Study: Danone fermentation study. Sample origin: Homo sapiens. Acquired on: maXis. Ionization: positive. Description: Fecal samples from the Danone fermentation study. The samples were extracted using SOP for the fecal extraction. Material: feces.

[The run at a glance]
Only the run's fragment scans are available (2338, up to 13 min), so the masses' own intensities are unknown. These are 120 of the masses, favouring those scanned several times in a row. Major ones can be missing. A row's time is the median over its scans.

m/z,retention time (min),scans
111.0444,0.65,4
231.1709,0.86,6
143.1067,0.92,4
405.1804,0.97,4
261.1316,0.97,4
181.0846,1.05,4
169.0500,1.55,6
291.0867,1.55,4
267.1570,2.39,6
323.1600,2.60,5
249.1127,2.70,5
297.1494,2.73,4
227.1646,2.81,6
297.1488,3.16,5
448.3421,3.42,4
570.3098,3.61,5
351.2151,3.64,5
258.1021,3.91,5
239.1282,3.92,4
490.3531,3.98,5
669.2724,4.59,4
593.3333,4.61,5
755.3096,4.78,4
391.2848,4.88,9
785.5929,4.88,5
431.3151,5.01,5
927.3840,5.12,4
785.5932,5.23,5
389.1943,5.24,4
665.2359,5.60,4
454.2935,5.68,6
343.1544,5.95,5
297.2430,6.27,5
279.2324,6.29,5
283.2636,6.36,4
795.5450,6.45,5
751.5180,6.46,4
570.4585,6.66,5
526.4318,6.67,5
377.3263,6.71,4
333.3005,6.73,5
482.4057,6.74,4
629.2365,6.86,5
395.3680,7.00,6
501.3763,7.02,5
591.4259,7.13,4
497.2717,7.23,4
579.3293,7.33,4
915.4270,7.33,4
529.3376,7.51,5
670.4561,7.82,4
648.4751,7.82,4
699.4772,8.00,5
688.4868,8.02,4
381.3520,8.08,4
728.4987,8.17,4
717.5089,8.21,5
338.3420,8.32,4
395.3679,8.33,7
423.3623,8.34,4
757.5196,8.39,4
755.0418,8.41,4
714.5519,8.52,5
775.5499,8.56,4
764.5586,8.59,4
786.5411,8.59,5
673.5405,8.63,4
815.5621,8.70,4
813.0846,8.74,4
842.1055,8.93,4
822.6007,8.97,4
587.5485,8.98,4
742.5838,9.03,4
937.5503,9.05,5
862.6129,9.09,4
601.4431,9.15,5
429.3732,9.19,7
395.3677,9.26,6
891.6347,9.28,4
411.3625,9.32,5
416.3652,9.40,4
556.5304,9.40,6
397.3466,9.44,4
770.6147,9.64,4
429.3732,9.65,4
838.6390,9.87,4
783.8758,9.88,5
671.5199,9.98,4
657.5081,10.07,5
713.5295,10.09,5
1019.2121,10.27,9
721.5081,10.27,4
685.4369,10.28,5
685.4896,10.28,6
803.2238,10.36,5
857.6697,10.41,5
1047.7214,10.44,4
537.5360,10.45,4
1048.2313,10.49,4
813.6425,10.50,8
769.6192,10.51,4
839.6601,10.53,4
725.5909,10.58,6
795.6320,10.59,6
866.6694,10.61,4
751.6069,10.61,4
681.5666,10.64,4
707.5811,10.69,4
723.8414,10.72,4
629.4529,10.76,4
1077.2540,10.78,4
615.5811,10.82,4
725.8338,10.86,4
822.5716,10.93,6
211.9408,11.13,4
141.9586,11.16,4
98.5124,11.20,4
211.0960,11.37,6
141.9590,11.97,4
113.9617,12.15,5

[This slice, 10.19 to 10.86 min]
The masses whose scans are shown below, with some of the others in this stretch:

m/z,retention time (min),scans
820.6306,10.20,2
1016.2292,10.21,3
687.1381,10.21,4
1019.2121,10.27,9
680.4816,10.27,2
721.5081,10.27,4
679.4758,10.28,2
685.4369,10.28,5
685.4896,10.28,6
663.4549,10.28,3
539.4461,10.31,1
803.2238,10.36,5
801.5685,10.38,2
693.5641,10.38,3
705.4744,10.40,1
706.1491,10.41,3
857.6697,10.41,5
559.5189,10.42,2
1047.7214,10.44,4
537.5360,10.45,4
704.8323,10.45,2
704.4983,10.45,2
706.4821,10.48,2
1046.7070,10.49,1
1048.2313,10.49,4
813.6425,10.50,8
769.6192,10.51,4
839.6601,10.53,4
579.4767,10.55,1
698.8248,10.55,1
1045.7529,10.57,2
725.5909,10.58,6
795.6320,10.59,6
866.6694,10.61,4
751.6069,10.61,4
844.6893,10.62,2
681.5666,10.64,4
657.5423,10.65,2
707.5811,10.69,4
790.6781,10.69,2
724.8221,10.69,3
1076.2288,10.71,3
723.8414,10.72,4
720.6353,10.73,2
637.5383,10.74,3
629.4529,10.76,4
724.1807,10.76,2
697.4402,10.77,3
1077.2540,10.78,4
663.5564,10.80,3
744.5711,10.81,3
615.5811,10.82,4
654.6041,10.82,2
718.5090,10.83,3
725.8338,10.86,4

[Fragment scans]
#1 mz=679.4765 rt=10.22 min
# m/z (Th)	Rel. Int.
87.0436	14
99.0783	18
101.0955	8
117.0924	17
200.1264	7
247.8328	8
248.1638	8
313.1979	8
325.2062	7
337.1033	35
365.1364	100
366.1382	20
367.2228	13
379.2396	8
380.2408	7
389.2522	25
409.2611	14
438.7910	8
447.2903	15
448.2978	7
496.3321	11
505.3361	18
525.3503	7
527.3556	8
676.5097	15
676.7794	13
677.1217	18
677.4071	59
Fragments with one fitting formula: 87.0436 C4H7O2+.

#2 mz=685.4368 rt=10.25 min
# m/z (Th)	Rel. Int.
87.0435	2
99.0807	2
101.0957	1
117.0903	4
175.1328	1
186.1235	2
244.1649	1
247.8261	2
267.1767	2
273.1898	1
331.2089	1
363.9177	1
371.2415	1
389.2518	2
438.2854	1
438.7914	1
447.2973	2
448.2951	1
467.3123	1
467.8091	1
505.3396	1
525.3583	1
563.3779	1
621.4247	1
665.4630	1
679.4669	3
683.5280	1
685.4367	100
Best ion formula, uncertain: C42H63NaO4P+. Another ion of the same compound would help confirm this.

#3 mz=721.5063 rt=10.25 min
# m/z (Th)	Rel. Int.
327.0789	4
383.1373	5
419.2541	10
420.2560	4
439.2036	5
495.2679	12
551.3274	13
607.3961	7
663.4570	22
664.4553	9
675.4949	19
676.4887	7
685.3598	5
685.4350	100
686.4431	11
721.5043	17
Best ion formula, uncertain: C44H70N2O4P+. Another ion of the same compound would help confirm this. Some main peaks are unassigned, so the spectrum may be mixed.

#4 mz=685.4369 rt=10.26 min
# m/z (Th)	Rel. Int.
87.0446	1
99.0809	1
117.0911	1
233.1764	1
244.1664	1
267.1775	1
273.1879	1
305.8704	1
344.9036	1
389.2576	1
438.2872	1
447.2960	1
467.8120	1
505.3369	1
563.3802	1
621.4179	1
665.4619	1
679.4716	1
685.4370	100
Best ion formula, uncertain: C42H63NaO4P+. Another ion of the same compound would help confirm this.

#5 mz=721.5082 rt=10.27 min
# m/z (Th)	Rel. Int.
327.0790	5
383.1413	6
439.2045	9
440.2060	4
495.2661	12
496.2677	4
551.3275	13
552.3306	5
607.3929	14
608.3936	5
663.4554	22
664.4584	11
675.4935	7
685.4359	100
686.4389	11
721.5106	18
Best ion formula, uncertain: C44H70N2O4P+. Another ion of the same compound would help confirm this. Some main peaks are unassigned, so the spectrum may be mixed.

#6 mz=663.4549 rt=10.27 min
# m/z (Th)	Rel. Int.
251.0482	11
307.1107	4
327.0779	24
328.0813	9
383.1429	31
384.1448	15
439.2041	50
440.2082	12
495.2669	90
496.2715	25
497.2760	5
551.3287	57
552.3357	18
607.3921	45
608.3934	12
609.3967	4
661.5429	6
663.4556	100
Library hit: Tris(2,4-di-tert-butylphenyl)phosphate; C42H63O4P; [M+H]+; CC(C)(C)c1ccc(OP(=O)(Oc2ccc(C(C)(C)C)cc2C(C)(C)C)Oc2ccc(C(C)(C)C)cc2C(C)(C)C)c(C(C)(C)C)c1. Compound class: Organic acids and derivatives / Organic phosphoric acids and derivatives.
Peak assignments:
327.0779 C18H16O4P+
439.2041 C26H32O4P+
495.2669 C30H40O4P+
551.3287 C34H48O4P+
552.3357 C34H49O4P+•
607.3921 C38H56O4P+ (C4H8 lost)
663.4556 precursor

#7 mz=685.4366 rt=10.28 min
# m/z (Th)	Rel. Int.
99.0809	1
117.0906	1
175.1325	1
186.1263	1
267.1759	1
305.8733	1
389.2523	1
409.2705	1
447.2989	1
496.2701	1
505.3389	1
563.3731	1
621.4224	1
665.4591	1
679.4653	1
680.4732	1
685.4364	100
Elutes with scan 6, and the two masses fit one molecule, C42H63O4P, as [M+H]+ there and [M+Na]+ here. So this ion is probably C42H63NaO4P+.

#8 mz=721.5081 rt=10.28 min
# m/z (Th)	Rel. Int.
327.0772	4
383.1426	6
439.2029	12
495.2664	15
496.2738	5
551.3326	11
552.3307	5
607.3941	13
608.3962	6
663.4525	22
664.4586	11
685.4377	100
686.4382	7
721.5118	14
Best ion formula, uncertain: C44H70N2O4P+. Another ion of the same compound would help confirm this. Some main peaks are unassigned, so the spectrum may be mixed.

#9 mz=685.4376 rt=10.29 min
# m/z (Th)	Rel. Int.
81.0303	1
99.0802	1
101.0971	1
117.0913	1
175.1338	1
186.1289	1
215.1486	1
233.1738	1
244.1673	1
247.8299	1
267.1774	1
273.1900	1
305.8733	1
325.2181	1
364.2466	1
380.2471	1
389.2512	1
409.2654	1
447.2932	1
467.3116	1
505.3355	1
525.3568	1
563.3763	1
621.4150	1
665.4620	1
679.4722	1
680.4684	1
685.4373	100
Comes out with scan 6, and the two masses fit one molecule, C42H63O4P, as [M+H]+ there and [M+Na]+ here. The ion is then C42H63NaO4P+.

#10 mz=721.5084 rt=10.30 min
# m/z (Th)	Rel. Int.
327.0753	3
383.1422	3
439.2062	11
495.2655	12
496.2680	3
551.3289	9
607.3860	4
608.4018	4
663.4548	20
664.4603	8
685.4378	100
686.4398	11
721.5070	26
Best ion formula, uncertain: C44H70N2O4P+. Another ion of the same compound would help confirm this. Some main peaks are unassigned, so the spectrum may be mixed.

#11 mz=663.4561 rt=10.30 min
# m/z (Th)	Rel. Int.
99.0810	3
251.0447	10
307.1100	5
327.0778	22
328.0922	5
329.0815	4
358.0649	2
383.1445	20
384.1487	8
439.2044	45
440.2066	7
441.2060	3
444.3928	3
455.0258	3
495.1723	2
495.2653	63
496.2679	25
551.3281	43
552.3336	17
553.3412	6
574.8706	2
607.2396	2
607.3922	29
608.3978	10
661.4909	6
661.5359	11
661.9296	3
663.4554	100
Neutral formula C42H63O4P ([M+H]+); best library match Tris(2,4-di-tert-butylphenyl)phosphate, SMILES CC(C)(C)c1ccc(OP(=O)(Oc2ccc(C(C)(C)C)cc2C(C)(C)C)Oc2ccc(C(C)(C)C)cc2C(C)(C)C)c(C(C)(C)C)c1. (Organic acids and derivatives / Organic phosphoric acids and derivatives).
Peak assignments:
327.0778 C18H16O4P+
439.2044 C26H32O4P+
495.2653 C30H40O4P+
551.3281 C34H48O4P+
607.3922 C38H56O4P+ (C4H8 lost)
663.4554 precursor

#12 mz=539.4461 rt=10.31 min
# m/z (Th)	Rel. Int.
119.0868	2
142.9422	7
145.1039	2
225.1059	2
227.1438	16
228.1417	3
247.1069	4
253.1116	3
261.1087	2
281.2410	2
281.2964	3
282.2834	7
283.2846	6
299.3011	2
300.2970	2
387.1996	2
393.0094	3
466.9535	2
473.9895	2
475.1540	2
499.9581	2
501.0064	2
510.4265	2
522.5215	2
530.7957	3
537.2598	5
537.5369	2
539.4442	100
Best ion formula, uncertain: C36H59O3+.

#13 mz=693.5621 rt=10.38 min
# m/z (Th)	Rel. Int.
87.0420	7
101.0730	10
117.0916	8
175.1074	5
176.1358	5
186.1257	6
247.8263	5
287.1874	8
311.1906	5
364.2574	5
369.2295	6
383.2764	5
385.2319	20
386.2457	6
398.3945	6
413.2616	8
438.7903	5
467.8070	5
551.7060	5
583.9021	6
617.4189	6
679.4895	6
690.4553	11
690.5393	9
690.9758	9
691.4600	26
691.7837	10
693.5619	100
Fragments with one fitting formula: 117.0916 C6H13O2+.

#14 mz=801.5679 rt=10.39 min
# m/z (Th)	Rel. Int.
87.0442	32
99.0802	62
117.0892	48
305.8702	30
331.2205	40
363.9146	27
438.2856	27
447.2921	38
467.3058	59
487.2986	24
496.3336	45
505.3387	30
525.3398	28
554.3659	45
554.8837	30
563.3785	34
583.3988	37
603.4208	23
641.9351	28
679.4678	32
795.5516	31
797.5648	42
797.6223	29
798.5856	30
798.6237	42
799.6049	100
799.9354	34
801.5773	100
Fragments with one fitting formula: 99.0802 C6H11O+, 87.0442 C4H7O2+.

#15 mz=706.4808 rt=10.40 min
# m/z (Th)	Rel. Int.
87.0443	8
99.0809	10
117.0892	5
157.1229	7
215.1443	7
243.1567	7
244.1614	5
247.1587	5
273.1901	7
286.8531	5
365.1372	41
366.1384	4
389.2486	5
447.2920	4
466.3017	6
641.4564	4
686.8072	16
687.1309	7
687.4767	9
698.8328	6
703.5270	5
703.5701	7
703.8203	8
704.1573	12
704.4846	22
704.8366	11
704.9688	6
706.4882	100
Fragments with one fitting formula: 157.1229 C9H17O2+, 99.0809 C6H11O+, 87.0443 C4H7O2+.

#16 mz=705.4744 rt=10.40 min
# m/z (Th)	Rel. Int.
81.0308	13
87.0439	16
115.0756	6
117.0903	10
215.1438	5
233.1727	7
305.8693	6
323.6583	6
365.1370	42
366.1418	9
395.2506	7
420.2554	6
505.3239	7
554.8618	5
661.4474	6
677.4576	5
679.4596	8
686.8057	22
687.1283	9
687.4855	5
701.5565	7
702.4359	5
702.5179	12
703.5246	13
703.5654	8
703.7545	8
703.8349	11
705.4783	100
Fragments with one fitting formula: 115.0756 C6H11O2+, 87.0439 C4H7O2+.

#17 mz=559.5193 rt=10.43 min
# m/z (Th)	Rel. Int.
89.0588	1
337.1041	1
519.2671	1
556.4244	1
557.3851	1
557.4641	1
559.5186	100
Composition C34H68N2NaO2+; not identified further. Another ion of the same compound would help confirm this.

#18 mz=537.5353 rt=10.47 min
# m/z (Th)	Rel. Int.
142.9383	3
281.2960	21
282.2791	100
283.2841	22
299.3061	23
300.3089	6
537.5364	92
Tentatively N-[2-(hexadecanoylamino)ethyl]hexadecanamide, CCCCCCCCCCCCCCCC(=O)NCCNC(=O)CCCCCCCCCCCCCCC or a related isomer (C34H68N2O2, [M+H]+). Likely class: Fatty Acyls.
Peak assignments:
281.2960 C18H37N2+
282.2791 C18H36NO+
299.3061 C18H39N2O+
537.5364 precursor

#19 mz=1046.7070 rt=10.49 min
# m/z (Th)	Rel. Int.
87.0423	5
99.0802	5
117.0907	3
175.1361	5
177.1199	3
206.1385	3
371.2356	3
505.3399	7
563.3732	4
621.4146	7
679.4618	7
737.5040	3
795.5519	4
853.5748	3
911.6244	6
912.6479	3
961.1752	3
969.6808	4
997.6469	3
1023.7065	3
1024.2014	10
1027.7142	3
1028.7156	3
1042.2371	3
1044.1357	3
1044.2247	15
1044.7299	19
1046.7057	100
Fragments with one fitting formula: 117.0907 C6H13O2+, 99.0802 C6H11O+.

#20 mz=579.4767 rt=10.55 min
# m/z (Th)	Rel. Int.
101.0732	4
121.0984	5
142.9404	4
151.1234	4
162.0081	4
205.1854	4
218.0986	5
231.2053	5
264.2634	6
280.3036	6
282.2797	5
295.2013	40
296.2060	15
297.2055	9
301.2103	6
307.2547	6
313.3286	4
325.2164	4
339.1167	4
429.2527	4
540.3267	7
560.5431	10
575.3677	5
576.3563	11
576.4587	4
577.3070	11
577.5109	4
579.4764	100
Fragments with one fitting formula: 151.1234 C9H15N2+.

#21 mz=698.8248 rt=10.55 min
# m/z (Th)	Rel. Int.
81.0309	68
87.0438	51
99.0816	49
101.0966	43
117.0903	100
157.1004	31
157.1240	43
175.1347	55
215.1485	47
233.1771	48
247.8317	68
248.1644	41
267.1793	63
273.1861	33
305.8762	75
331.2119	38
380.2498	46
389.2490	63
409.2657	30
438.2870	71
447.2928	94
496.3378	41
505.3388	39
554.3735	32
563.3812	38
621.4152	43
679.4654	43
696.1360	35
Fragments with one fitting formula: 101.0966 C6H13O+, 87.0438 C4H7O2+.

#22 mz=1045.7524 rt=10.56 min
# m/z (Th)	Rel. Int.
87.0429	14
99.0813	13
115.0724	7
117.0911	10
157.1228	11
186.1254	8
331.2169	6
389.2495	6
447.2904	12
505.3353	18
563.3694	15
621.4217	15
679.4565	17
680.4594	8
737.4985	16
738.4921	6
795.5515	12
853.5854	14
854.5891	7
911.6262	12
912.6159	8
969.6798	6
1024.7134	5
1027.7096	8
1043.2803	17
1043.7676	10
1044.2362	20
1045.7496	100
Fragments with one fitting formula: 157.1228 C9H17O2+, 117.0911 C6H13O2+.

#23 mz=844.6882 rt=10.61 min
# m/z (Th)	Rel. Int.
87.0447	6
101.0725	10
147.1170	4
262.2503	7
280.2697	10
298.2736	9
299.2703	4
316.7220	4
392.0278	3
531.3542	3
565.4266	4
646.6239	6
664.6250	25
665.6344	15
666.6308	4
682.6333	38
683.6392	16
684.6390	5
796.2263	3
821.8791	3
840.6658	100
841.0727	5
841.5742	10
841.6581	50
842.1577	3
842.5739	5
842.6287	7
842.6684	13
Best ion formula, uncertain: C48H94NO10+. A better scan would help confirm this.

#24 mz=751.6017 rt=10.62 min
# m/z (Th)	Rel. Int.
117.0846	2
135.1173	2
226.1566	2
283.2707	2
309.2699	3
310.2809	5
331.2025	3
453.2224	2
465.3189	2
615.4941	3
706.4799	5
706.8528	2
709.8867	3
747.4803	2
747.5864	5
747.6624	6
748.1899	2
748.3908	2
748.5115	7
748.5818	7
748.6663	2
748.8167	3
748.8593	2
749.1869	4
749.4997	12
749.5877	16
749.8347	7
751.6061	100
Fragments with one fitting formula: 135.1173 C10H15+.

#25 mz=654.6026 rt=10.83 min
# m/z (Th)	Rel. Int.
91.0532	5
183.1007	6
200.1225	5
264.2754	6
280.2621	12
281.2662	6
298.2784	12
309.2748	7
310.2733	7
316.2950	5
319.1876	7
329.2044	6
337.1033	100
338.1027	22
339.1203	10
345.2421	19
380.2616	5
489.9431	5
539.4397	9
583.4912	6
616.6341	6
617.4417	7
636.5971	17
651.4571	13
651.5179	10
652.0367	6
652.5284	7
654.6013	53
Best ion formula, uncertain: C40H80NO5+.

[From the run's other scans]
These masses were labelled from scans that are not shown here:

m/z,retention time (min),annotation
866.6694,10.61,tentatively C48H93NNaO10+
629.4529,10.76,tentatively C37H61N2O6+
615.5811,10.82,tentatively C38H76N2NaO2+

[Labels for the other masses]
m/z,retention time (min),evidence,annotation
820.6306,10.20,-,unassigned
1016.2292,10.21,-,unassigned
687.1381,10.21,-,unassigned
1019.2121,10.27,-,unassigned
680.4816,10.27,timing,"probably [M+NH4]+ of the molecule that gives 663.4549 (putatively Tris(2,4-di-tert-butylphenyl)phosphate), usually a lab contaminant"
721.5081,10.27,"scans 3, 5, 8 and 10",tentatively C44H70N2O4P+ (the spectrum may be mixed)
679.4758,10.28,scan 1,unassigned
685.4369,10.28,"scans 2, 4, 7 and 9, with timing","probably [M+Na]+ of the molecule that gives 663.4549 (putatively Tris(2,4-di-tert-butylphenyl)phosphate), usually a lab contaminant"
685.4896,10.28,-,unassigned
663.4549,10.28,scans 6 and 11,"putatively Tris(2,4-di-tert-butylphenyl)phosphate, C42H63O4P [M+H]+, usually a lab contaminant"
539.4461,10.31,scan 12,tentatively C36H59O3+
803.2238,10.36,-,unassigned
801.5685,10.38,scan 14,unassigned
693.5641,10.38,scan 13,unassigned
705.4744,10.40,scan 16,unassigned
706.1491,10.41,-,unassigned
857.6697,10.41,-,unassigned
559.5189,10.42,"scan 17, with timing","probably [M+Na]+ of the molecule that gives 537.5360 (tentatively N-[2-(hexadecanoylamino)ethyl]hexadecanamide or an isomer), usually a lab contaminant"
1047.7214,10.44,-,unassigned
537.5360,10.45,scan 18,"tentatively N-[2-(hexadecanoylamino)ethyl]hexadecanamide or an isomer, C34H68N2O2 [M+H]+, usually a lab contaminant"
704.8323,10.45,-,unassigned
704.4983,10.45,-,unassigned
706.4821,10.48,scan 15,unassigned
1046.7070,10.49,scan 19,unassigned
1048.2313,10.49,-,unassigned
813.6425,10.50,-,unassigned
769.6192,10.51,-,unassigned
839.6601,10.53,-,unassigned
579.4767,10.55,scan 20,unassigned
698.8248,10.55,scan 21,unassigned
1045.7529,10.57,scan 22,unassigned
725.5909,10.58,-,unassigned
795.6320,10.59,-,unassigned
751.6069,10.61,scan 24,unassigned
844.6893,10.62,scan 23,tentatively C48H94NO10+
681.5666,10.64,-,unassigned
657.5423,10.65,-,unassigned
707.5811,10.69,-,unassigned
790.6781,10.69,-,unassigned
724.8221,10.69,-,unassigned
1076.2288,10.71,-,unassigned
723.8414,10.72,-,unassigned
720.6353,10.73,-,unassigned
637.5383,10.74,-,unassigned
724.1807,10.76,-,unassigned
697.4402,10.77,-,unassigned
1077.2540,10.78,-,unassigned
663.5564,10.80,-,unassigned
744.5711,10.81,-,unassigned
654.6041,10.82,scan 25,tentatively C40H80NO5+
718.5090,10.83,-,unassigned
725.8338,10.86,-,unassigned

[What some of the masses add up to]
- At 10.28 min, 3 masses probably come from one molecule, putatively Tris(2,4-di-tert-butylphenyl)phosphate (C42H63O4P), usually a lab contaminant: 663.4549 [M+H]+, 685.4369 [M+Na]+ and 680.4816 [M+NH4]+.
- At 10.45 min, 2 masses probably come from one molecule, tentatively N-[2-(hexadecanoylamino)ethyl]hexadecanamide or an isomer (C34H68N2O2), usually a lab contaminant: 537.5360 [M+H]+ and 559.5189 [M+Na]+.